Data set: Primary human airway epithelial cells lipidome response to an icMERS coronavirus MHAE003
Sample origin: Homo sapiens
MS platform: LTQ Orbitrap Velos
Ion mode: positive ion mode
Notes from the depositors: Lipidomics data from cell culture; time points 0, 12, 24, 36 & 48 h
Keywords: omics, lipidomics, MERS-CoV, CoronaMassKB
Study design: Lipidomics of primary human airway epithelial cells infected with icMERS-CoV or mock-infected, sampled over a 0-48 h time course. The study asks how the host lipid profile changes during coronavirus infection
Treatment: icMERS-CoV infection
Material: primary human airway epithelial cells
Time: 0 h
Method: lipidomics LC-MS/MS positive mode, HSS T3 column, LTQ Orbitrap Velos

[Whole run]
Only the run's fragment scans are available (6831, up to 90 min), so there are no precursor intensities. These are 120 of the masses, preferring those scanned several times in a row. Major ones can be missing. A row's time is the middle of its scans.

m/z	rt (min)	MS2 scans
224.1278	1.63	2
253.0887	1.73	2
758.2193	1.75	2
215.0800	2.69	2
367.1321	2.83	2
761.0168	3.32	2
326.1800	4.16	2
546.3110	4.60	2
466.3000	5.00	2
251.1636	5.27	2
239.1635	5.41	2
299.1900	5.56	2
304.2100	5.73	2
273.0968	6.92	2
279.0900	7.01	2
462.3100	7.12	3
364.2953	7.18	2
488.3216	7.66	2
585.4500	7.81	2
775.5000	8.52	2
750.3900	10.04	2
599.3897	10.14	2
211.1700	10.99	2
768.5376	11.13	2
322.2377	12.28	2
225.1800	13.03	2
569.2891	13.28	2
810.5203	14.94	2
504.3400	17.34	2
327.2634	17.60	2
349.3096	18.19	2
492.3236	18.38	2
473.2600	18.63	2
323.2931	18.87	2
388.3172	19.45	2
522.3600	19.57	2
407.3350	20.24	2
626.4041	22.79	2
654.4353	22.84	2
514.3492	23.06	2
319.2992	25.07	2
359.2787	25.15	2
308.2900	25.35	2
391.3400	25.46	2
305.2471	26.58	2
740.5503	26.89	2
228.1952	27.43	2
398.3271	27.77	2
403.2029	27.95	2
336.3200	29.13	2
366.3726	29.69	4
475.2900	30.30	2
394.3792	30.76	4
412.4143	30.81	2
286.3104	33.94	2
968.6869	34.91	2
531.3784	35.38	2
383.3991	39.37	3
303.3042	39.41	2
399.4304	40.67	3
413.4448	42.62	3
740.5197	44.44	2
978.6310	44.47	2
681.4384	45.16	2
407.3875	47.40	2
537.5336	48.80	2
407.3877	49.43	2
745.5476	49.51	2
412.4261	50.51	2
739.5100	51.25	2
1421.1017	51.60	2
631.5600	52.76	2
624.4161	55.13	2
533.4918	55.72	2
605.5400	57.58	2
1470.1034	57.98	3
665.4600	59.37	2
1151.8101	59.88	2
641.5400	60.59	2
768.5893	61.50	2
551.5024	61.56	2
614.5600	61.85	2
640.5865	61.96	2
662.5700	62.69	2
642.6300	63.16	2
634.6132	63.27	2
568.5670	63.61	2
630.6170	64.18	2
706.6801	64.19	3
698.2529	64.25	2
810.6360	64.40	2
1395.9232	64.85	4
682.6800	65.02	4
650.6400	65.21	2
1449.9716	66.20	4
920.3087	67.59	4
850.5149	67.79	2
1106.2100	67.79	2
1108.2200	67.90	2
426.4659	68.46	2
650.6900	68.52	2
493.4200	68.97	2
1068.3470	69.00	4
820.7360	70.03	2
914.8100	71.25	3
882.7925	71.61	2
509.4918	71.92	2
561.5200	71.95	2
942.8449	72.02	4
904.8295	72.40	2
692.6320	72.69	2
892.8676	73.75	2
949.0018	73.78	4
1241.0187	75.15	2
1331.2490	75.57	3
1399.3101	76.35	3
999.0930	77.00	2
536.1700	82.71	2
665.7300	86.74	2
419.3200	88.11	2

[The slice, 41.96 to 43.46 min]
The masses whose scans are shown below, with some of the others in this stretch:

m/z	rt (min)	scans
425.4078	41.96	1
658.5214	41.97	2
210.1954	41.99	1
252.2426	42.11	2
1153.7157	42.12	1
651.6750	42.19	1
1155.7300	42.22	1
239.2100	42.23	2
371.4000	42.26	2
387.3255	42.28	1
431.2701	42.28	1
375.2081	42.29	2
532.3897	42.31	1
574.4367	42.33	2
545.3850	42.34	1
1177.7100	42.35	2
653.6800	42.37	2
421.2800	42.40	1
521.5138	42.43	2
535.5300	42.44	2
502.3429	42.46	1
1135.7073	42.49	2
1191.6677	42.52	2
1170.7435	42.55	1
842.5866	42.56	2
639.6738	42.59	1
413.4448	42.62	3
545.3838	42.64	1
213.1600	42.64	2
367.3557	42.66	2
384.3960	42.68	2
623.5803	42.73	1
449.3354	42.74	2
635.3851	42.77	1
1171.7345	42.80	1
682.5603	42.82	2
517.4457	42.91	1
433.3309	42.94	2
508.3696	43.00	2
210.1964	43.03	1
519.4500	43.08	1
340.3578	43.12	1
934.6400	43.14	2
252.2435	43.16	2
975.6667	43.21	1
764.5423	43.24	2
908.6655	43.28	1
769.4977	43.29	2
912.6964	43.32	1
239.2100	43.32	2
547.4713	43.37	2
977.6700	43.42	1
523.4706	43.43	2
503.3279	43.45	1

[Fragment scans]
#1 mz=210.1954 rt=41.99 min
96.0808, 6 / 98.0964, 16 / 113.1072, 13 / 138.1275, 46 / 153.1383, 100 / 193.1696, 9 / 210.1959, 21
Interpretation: Ion C12H24N3+, likely [M+H]+ of C12H23N3; structure open. (p = 0.85).
Fragment ions:
  96.0808: C6H10N+
  98.0964: C6H12N+
  113.1072: C6H13N2+ loss of C6H11N
  138.1275: C9H16N+ loss of C3H8N2
  153.1383: C9H17N2+ loss of C3H7N
  193.1696: C12H21N2+ loss of NH3
  210.1959: C12H24N3+ (precursor)

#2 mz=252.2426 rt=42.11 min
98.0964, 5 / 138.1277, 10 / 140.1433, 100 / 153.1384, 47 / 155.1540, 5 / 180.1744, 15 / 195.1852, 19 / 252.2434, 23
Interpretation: Ion C15H30N3+, likely [M+H]+ of C15H29N3; structure open. (p = 0.98).
Fragment ions:
  98.0964: C6H12N+
  138.1277: C9H16N+
  140.1433: C9H18N+
  153.1384: C9H17N2+ loss of C6H13N
  155.1540: C9H19N2+ loss of C6H11N
  180.1744: C12H22N+ loss of C3H8N2
  195.1852: C12H23N2+ loss of C3H7N
  252.2434: C15H30N3+ (precursor)

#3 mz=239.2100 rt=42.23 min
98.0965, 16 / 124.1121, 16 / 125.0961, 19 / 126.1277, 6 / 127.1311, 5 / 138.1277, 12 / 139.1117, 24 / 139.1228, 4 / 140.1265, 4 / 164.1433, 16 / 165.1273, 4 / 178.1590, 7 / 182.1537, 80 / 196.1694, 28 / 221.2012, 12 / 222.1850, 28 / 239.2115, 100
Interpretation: Ion C14H27N2O+, likely [M+H]+ of C14H26N2O; structure open. (p = 0.71).
Fragment ions:
  98.0965: C6H12N+
  124.1121: C8H14N+
  125.0961: C8H13O+
  126.1277: C8H16N+
  138.1277: C9H16N+
  139.1117: C9H15O+
  139.1228: C8H15N2+
  164.1433: C11H18N+ loss of C3H9NO
  165.1273: C11H17O+ loss of C3H10N2
  178.1590: C12H20N+ loss of C2H7NO
  182.1537: C11H20NO+ loss of C3H7N
  196.1694: C12H22NO+ loss of C2H5N
  221.2012: C14H25N2+ loss of H2O
  222.1850: C14H24NO+ loss of NH3
  239.2115: C14H27N2O+ (precursor)

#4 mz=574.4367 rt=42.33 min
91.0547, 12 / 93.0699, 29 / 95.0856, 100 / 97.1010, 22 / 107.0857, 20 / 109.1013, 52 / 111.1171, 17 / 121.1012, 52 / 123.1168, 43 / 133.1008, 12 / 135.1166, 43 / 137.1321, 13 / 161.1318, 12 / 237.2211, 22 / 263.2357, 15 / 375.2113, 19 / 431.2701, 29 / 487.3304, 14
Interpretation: Low-mass fragments fit 161.1318 C12H17+, 137.1321 C10H17+, 135.1166 C10H15+, 133.1008 C10H13+, 123.1168 C9H15+, 121.1012 C9H13+, 111.1171 C8H15+, 109.1013 C8H13+, 107.0857 C8H11+, 97.1010 C7H13+, 95.0856 C7H11+, 93.0699 C7H9+, 91.0547 C7H7+. Ranked ion formulas (unconfirmed): C35H61NO3P+, score 0.10. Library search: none.

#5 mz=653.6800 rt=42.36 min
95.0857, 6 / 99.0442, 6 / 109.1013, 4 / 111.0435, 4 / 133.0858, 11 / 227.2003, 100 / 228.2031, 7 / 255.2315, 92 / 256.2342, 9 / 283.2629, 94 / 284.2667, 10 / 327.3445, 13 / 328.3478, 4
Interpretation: Ranked ion formulas (unconfirmed): C43H89O3+, score 0.78. If right, neutral C43H88O3, [M+H]+. Assuming C43H89O3+: fragments: 283.2629 C18H35O2+, 255.2315 C16H31O2+, 227.2003 C14H27O2+, 109.1013 C8H13+, 95.0857 C7H11+. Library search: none.

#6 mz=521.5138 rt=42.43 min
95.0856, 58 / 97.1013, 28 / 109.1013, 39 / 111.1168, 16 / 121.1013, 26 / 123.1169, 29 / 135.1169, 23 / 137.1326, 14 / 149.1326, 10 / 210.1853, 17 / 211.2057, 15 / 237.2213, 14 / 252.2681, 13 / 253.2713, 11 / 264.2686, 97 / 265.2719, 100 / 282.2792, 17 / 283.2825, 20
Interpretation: Low-mass fragments fit 149.1326 C11H17+, 137.1326 C10H17+, 135.1169 C10H15+, 123.1169 C9H15+, 121.1013 C9H13+, 111.1168 C8H15+, 109.1013 C8H13+, 97.1013 C7H13+, 95.0856 C7H11+. Formula: undetermined. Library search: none.

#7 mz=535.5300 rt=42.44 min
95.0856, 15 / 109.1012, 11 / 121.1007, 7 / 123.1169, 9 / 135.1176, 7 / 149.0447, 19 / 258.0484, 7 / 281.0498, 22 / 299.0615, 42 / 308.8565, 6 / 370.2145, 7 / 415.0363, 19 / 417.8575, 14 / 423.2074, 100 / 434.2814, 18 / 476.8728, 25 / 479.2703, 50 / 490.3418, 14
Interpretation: Low-mass fragments fit 123.1169 C9H15+, 121.1007 C9H13+, 109.1012 C8H13+, 95.0856 C7H11+. Formula: undetermined. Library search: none.

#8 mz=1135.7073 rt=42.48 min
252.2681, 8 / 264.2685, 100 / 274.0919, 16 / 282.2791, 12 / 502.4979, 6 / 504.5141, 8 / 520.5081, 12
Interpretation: Tentatively GM3 d18:1/16:0, CCCCCCCCCCCCCC=CC(O)C(COC1OC(CO)C(OC2OC(CO)C(O)C(OC3(C(=O)O)CC(O)C(NC(C)=O)C(C(O)C(O)CO)O3)C2O)C(O)C1O)NC(=O)CCCCCCCCCCCCCCC or a related isomer (C57H104N2O21, [M+H-H2O]+). (p = 0.51). Class: Sphingolipids.
Fragment ions:
  252.2681: C17H34N+
  264.2685: C18H34N+
  274.0919: C11H16NO7+
  282.2791: C18H36NO+
  502.4979: C34H64NO+
  504.5141: C34H66NO+
Chance of each structure for C57H104N2O21 [M+H-H2O]+:
  0.30 GM3 d18:1/16:0, CCCCCCCCCCCCCC=CC(O)C(COC1OC(CO)C(OC2OC(CO)C(O)C(OC3(C(=O)O)CC(O)C(NC(C)=O)C(C(O)C(O)CO)O3)C2O)C(O)C1O)NC(=O)CCCCCCCCCCCCCCC
  0.70 other

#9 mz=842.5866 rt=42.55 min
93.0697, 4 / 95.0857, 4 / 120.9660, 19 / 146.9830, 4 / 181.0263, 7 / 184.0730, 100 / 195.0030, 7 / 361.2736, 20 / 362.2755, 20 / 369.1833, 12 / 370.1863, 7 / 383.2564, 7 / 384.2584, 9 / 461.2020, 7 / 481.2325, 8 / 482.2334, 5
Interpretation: Best ion formula, uncertain: C46H85NO10P+. (p = 0.59). Class: Glycerophospholipids.
Fragment ions:
  93.0697: C7H9+
  95.0857: C7H11+
  181.0263: C5H10O5P+
  184.0730: C5H15NO4P+
  361.2736: C23H37O3+
  370.1863: C18H28NO7+

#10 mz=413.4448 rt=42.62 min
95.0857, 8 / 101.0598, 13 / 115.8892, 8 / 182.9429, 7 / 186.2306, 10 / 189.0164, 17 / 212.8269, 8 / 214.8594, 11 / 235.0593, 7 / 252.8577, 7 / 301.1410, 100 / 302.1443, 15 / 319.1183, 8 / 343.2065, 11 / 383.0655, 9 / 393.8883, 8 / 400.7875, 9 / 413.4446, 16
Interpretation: Low-mass fragments fit 101.0598 C5H9O2+, 95.0857 C7H11+. Formula: undetermined. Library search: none.

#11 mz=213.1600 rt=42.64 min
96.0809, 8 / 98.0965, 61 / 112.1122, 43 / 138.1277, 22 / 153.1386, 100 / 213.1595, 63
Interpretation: Ion C11H21N2O2+, likely [M+H]+ of C11H20N2O2; structure open. (p = 0.90).
Fragment ions:
  96.0809: C6H10N+
  98.0965: C6H12N+
  112.1122: C7H14N+
  138.1277: C9H16N+ loss of C2H5NO2
  153.1386: C9H17N2+ loss of C2H4O2
  213.1595: C11H21N2O2+ (precursor)

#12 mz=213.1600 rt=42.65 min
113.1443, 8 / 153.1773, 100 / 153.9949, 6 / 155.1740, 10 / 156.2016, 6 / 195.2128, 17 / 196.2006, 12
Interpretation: The ion is C11H21N2O2+. This scan alone may not settle the call. Much of the strong signal is not assigned to this ion.

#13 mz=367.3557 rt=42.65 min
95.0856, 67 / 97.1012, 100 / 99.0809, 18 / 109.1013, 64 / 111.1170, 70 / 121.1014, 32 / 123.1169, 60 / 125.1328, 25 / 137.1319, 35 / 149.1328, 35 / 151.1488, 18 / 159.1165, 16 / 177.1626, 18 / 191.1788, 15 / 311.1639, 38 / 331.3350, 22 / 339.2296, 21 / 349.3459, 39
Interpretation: The ion is C24H47O2+. This scan alone may not settle the call. (p = 0.97).
Fragment ions:
  95.0856: C7H11+
  97.1012: C7H13+
  99.0809: C6H11O+
  109.1013: C8H13+
  111.1170: C8H15+
  121.1014: C9H13+
  123.1169: C9H15+
  125.1328: C9H17+
  137.1319: C10H17+
  149.1328: C11H17+
  151.1488: C11H19+
  191.1788: C14H23+
  331.3350: C24H43+ loss of 2 H2O
  349.3459: C24H45O+ loss of H2O

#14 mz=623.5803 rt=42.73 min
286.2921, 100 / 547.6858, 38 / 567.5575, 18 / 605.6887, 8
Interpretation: Reads as inorganic or metal-containing ion. (p = 0.65)

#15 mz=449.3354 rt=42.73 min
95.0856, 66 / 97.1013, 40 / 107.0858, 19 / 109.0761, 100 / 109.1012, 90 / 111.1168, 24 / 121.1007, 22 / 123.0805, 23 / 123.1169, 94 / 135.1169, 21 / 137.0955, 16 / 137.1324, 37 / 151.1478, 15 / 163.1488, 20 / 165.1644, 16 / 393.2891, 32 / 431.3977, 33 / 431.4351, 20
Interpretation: Low-mass fragments fit 165.1644 C12H21+, 163.1488 C12H19+, 151.1478 C11H19+, 137.1324 C10H17+, 135.1169 C10H15+, 123.1169 C9H15+, 123.0805 C8H11O+, 121.1007 C9H13+, 111.1168 C8H15+, 109.1012 C8H13+, 109.0761 C6H9N2+, 107.0858 C8H11+, 97.1013 C7H13+, 95.0856 C7H11+. Ranked ion formulas (unconfirmed): C26H45N2O4+, score 0.40. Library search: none.

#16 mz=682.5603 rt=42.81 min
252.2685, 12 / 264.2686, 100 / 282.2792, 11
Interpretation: Ion C40H76NO7+, likely [M+H-H2O]+ of C40H77NO8; structure open. (p = 0.99).
Fragment ions:
  252.2685: C17H34N+
  264.2686: C18H34N+
  282.2792: C18H36NO+

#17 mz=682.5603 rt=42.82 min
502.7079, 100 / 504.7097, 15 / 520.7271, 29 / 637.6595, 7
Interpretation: The ion is C40H76NO7+. This scan alone may not settle the call. Much of the strong signal is not assigned to this ion.

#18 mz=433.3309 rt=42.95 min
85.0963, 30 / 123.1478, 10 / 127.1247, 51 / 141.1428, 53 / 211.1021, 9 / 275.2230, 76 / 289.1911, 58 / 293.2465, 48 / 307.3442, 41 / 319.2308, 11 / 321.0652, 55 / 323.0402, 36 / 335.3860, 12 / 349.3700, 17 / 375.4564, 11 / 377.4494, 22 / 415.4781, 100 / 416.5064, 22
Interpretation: Best ion formula, uncertain: C27H45O4+. This scan alone may not settle the call. Much of the strong signal is not assigned to this ion.

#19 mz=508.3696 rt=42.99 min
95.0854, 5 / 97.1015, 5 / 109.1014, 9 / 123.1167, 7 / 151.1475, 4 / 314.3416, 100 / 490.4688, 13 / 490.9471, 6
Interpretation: Low-mass fragments fit 123.1167 C9H15+, 109.1014 C8H13+, 95.0854 C7H11+. Formula: undetermined. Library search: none.

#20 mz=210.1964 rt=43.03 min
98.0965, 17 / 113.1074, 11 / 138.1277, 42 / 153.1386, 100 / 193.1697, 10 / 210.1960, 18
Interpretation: Ion C12H24N3+, likely [M+H]+ of C12H23N3; structure open. (p = 0.85).
Fragment ions:
  98.0965: C6H12N+
  113.1074: C6H13N2+ loss of C6H11N
  138.1277: C9H16N+ loss of C3H8N2
  153.1386: C9H17N2+ loss of C3H7N
  193.1697: C12H21N2+ loss of NH3
  210.1960: C12H24N3+ (precursor)

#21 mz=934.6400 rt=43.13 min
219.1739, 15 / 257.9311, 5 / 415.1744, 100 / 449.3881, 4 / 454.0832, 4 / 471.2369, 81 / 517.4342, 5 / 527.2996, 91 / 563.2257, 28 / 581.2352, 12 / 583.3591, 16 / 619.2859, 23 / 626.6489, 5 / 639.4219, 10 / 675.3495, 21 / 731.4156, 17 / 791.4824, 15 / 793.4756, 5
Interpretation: [M+NH4]+ of C56H84O10; best candidate, uncertain: CC(C)(C)c1cc(CCC(=O)OCC(CO)(COC(=O)CCc2cc(C(C)(C)C)c(O)c(C(C)(C)C)c2)COC(=O)CCc2cc(C(C)(C)C)c(O)c(C(C)(C)C)c2)cc(C(C)(C)C)c1O. (p = 0.68).
Fragment ions:
  219.1739: C15H23O+
  415.1744: C23H27O7+
  471.2369: C27H35O7+
  527.2996: C31H43O7+
  581.2352: C32H37O10+
Chance of each structure for C56H84O10 [M+NH4]+:
  0.68 CC(C)(C)c1cc(CCC(=O)OCC(CO)(COC(=O)CCc2cc(C(C)(C)C)c(O)c(C(C)(C)C)c2)COC(=O)CCc2cc(C(C)(C)C)c(O)c(C(C)(C)C)c2)cc(C(C)(C)C)c1O
  0.32 other

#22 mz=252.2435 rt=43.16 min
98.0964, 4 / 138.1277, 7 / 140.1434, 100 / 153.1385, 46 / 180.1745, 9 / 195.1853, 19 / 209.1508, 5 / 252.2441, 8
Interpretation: Ion C15H30N3+, likely [M+H]+ of C15H29N3; structure open. (p = 0.98).
Fragment ions:
  98.0964: C6H12N+
  138.1277: C9H16N+
  140.1434: C9H18N+
  153.1385: C9H17N2+ loss of C6H13N
  180.1745: C12H22N+ loss of C3H8N2
  195.1853: C12H23N2+ loss of C3H7N
  252.2441: C15H30N3+ (precursor)

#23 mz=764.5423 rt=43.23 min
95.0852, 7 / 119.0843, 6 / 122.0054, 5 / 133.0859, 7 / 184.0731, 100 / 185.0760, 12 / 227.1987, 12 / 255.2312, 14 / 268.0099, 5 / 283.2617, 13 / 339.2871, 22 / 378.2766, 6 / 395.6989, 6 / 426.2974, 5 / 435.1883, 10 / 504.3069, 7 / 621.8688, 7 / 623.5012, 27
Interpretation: Lipid PS 34:0 (C40H78NO10P, [M+H]+); chains and positions are not fixed. (p = 0.91).
Fragment ions:
  95.0852: C7H11+
  184.0731: C5H15NO4P+
  255.2312: C16H31O2+
  283.2617: C18H35O2+
  378.2766: C19H41NO4P+
  426.2974: C20H45NO6P+
  504.3069: C25H47NO7P+
  623.5012: C34H72O7P+

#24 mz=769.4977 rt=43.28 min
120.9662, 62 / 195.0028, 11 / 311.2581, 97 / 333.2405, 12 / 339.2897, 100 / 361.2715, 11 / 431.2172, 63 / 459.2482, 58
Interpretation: Best ion formula, uncertain: C40H75NaO10P+. (p = 0.69).
Fragment ions:
  195.0028: C3H9NaO6P+
  311.2581: C19H35O3+
  333.2405: C19H34NaO3+
  339.2897: C21H39O3+
  361.2715: C21H38NaO3+
  459.2482: C21H41NaO7P+

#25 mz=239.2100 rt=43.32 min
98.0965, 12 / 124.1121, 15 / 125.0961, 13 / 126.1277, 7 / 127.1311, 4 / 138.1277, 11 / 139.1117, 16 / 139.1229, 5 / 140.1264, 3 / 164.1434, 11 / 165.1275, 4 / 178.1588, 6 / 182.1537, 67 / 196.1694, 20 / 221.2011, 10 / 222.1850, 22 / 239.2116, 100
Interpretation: Ion C14H27N2O+, likely [M+H]+ of C14H26N2O; structure open. (p = 0.71).
Fragment ions:
  98.0965: C6H12N+
  124.1121: C8H14N+
  125.0961: C8H13O+
  126.1277: C8H16N+
  138.1277: C9H16N+
  139.1117: C9H15O+
  139.1229: C8H15N2+
  164.1434: C11H18N+ loss of C3H9NO
  165.1275: C11H17O+ loss of C3H10N2
  178.1588: C12H20N+ loss of C2H7NO
  182.1537: C11H20NO+ loss of C3H7N
  196.1694: C12H22NO+ loss of C2H5N
  221.2011: C14H25N2+ loss of H2O
  222.1850: C14H24NO+ loss of NH3
  239.2116: C14H27N2O+ (precursor)

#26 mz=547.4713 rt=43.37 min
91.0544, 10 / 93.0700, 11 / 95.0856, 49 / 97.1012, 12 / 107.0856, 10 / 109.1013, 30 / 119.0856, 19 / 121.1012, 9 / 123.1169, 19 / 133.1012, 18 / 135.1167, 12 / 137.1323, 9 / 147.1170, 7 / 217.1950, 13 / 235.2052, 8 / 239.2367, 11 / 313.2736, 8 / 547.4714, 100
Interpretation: The ion is C35H63O4+. (p = 0.93). Class: Glycerolipids.
Fragment ions:
  91.0544: C7H7+
  93.0700: C7H9+
  95.0856: C7H11+
  97.1012: C7H13+
  107.0856: C8H11+
  109.1013: C8H13+
  119.0856: C9H11+
  121.1012: C9H13+
  123.1169: C9H15+
  133.1012: C10H13+
  135.1167: C10H15+
  137.1323: C10H17+
  147.1170: C11H15+
  217.1950: C16H25+
  235.2052: C16H27O+
  239.2367: C16H31O+
  313.2736: C19H37O3+
  547.4714: C35H63O4+ (precursor)

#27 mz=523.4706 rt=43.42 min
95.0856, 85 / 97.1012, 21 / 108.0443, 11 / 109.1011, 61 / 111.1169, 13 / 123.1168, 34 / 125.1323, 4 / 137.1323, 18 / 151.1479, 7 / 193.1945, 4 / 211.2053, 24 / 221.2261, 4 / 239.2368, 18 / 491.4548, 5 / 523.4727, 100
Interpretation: Best ion formula, uncertain: C33H63O4+.
Fragment ions:
  95.0856: C7H11+
  97.1012: C7H13+
  109.1011: C8H13+
  111.1169: C8H15+
  123.1168: C9H15+
  125.1323: C9H17+
  137.1323: C10H17+
  151.1479: C11H19+
  193.1945: C14H25+
  211.2053: C14H27O+
  221.2261: C16H29+
  239.2368: C16H31O+
  523.4727: C33H63O4+ (precursor)

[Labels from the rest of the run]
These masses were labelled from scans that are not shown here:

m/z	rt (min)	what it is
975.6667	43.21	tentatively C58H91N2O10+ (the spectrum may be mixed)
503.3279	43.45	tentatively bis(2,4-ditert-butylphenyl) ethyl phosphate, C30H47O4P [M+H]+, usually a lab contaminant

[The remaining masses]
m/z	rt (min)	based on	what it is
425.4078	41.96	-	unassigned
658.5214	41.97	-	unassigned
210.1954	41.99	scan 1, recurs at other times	probably C12H23N3 [M+H]+ (perhaps background, or a peak's tail)
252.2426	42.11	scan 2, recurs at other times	probably C15H29N3 [M+H]+ (perhaps background, or a peak's tail)
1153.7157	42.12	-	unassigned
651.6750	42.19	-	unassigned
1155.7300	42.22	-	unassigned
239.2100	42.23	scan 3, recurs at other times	probably C14H26N2O [M+H]+ (perhaps background, or a peak's tail)
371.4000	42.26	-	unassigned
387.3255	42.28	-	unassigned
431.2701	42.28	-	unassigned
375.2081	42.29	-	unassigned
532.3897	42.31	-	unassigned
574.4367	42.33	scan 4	unassigned
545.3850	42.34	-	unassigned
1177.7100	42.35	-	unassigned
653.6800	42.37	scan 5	unassigned
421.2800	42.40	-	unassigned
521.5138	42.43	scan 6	unassigned
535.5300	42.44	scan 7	unassigned
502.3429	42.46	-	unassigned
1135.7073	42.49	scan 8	tentatively GM3 d18:1/16:0 or an isomer, C57H104N2O21 [M+H-H2O]+
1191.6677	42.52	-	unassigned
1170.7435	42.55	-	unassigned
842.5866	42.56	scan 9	tentatively C46H85NO10P+
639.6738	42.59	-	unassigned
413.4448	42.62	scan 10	unassigned
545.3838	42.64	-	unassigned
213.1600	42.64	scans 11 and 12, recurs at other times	probably C11H20N2O2 [M+H]+ (perhaps background, or a peak's tail)
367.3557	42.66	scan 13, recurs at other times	probably C24H47O2+ (perhaps background, or a peak's tail)
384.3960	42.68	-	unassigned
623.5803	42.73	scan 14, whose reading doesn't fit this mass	unassigned
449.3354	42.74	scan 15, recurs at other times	unassigned (perhaps background, or a peak's tail)
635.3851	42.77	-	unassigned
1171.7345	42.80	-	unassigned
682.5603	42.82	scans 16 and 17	probably C40H77NO8 [M+H-H2O]+
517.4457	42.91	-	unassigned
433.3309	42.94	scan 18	tentatively C27H45O4+ (the spectrum may be mixed)
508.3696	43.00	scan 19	unassigned
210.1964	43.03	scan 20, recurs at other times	probably C12H23N3 [M+H]+ (perhaps background, or a peak's tail)
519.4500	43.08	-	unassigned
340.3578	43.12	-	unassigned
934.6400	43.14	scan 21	tentatively CC(C)(C)c1cc(CCC(=O)OCC(CO)(COC(=O)CCc2cc(C(C)(C)C)c(O)c(C(C)(C)C)c2)COC(=O)CCc2cc(C(C)(C)C)c(O)c(C(C)(C)C)c2)cc(C(C)(C)C)c1O, C56H84O10 [M+NH4]+, usually a lab contaminant
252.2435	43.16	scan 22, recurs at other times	probably C15H29N3 [M+H]+ (perhaps background, or a peak's tail)
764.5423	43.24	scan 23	PS 34:0, C40H78NO10P [M+H]+
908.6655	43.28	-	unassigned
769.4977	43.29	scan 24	tentatively C40H75NaO10P+
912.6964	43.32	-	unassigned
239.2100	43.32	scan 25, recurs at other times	probably C14H26N2O [M+H]+ (perhaps background, or a peak's tail)
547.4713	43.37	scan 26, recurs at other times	C35H63O4+ (perhaps background, or a peak's tail)
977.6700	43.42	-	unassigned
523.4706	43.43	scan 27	tentatively C33H63O4+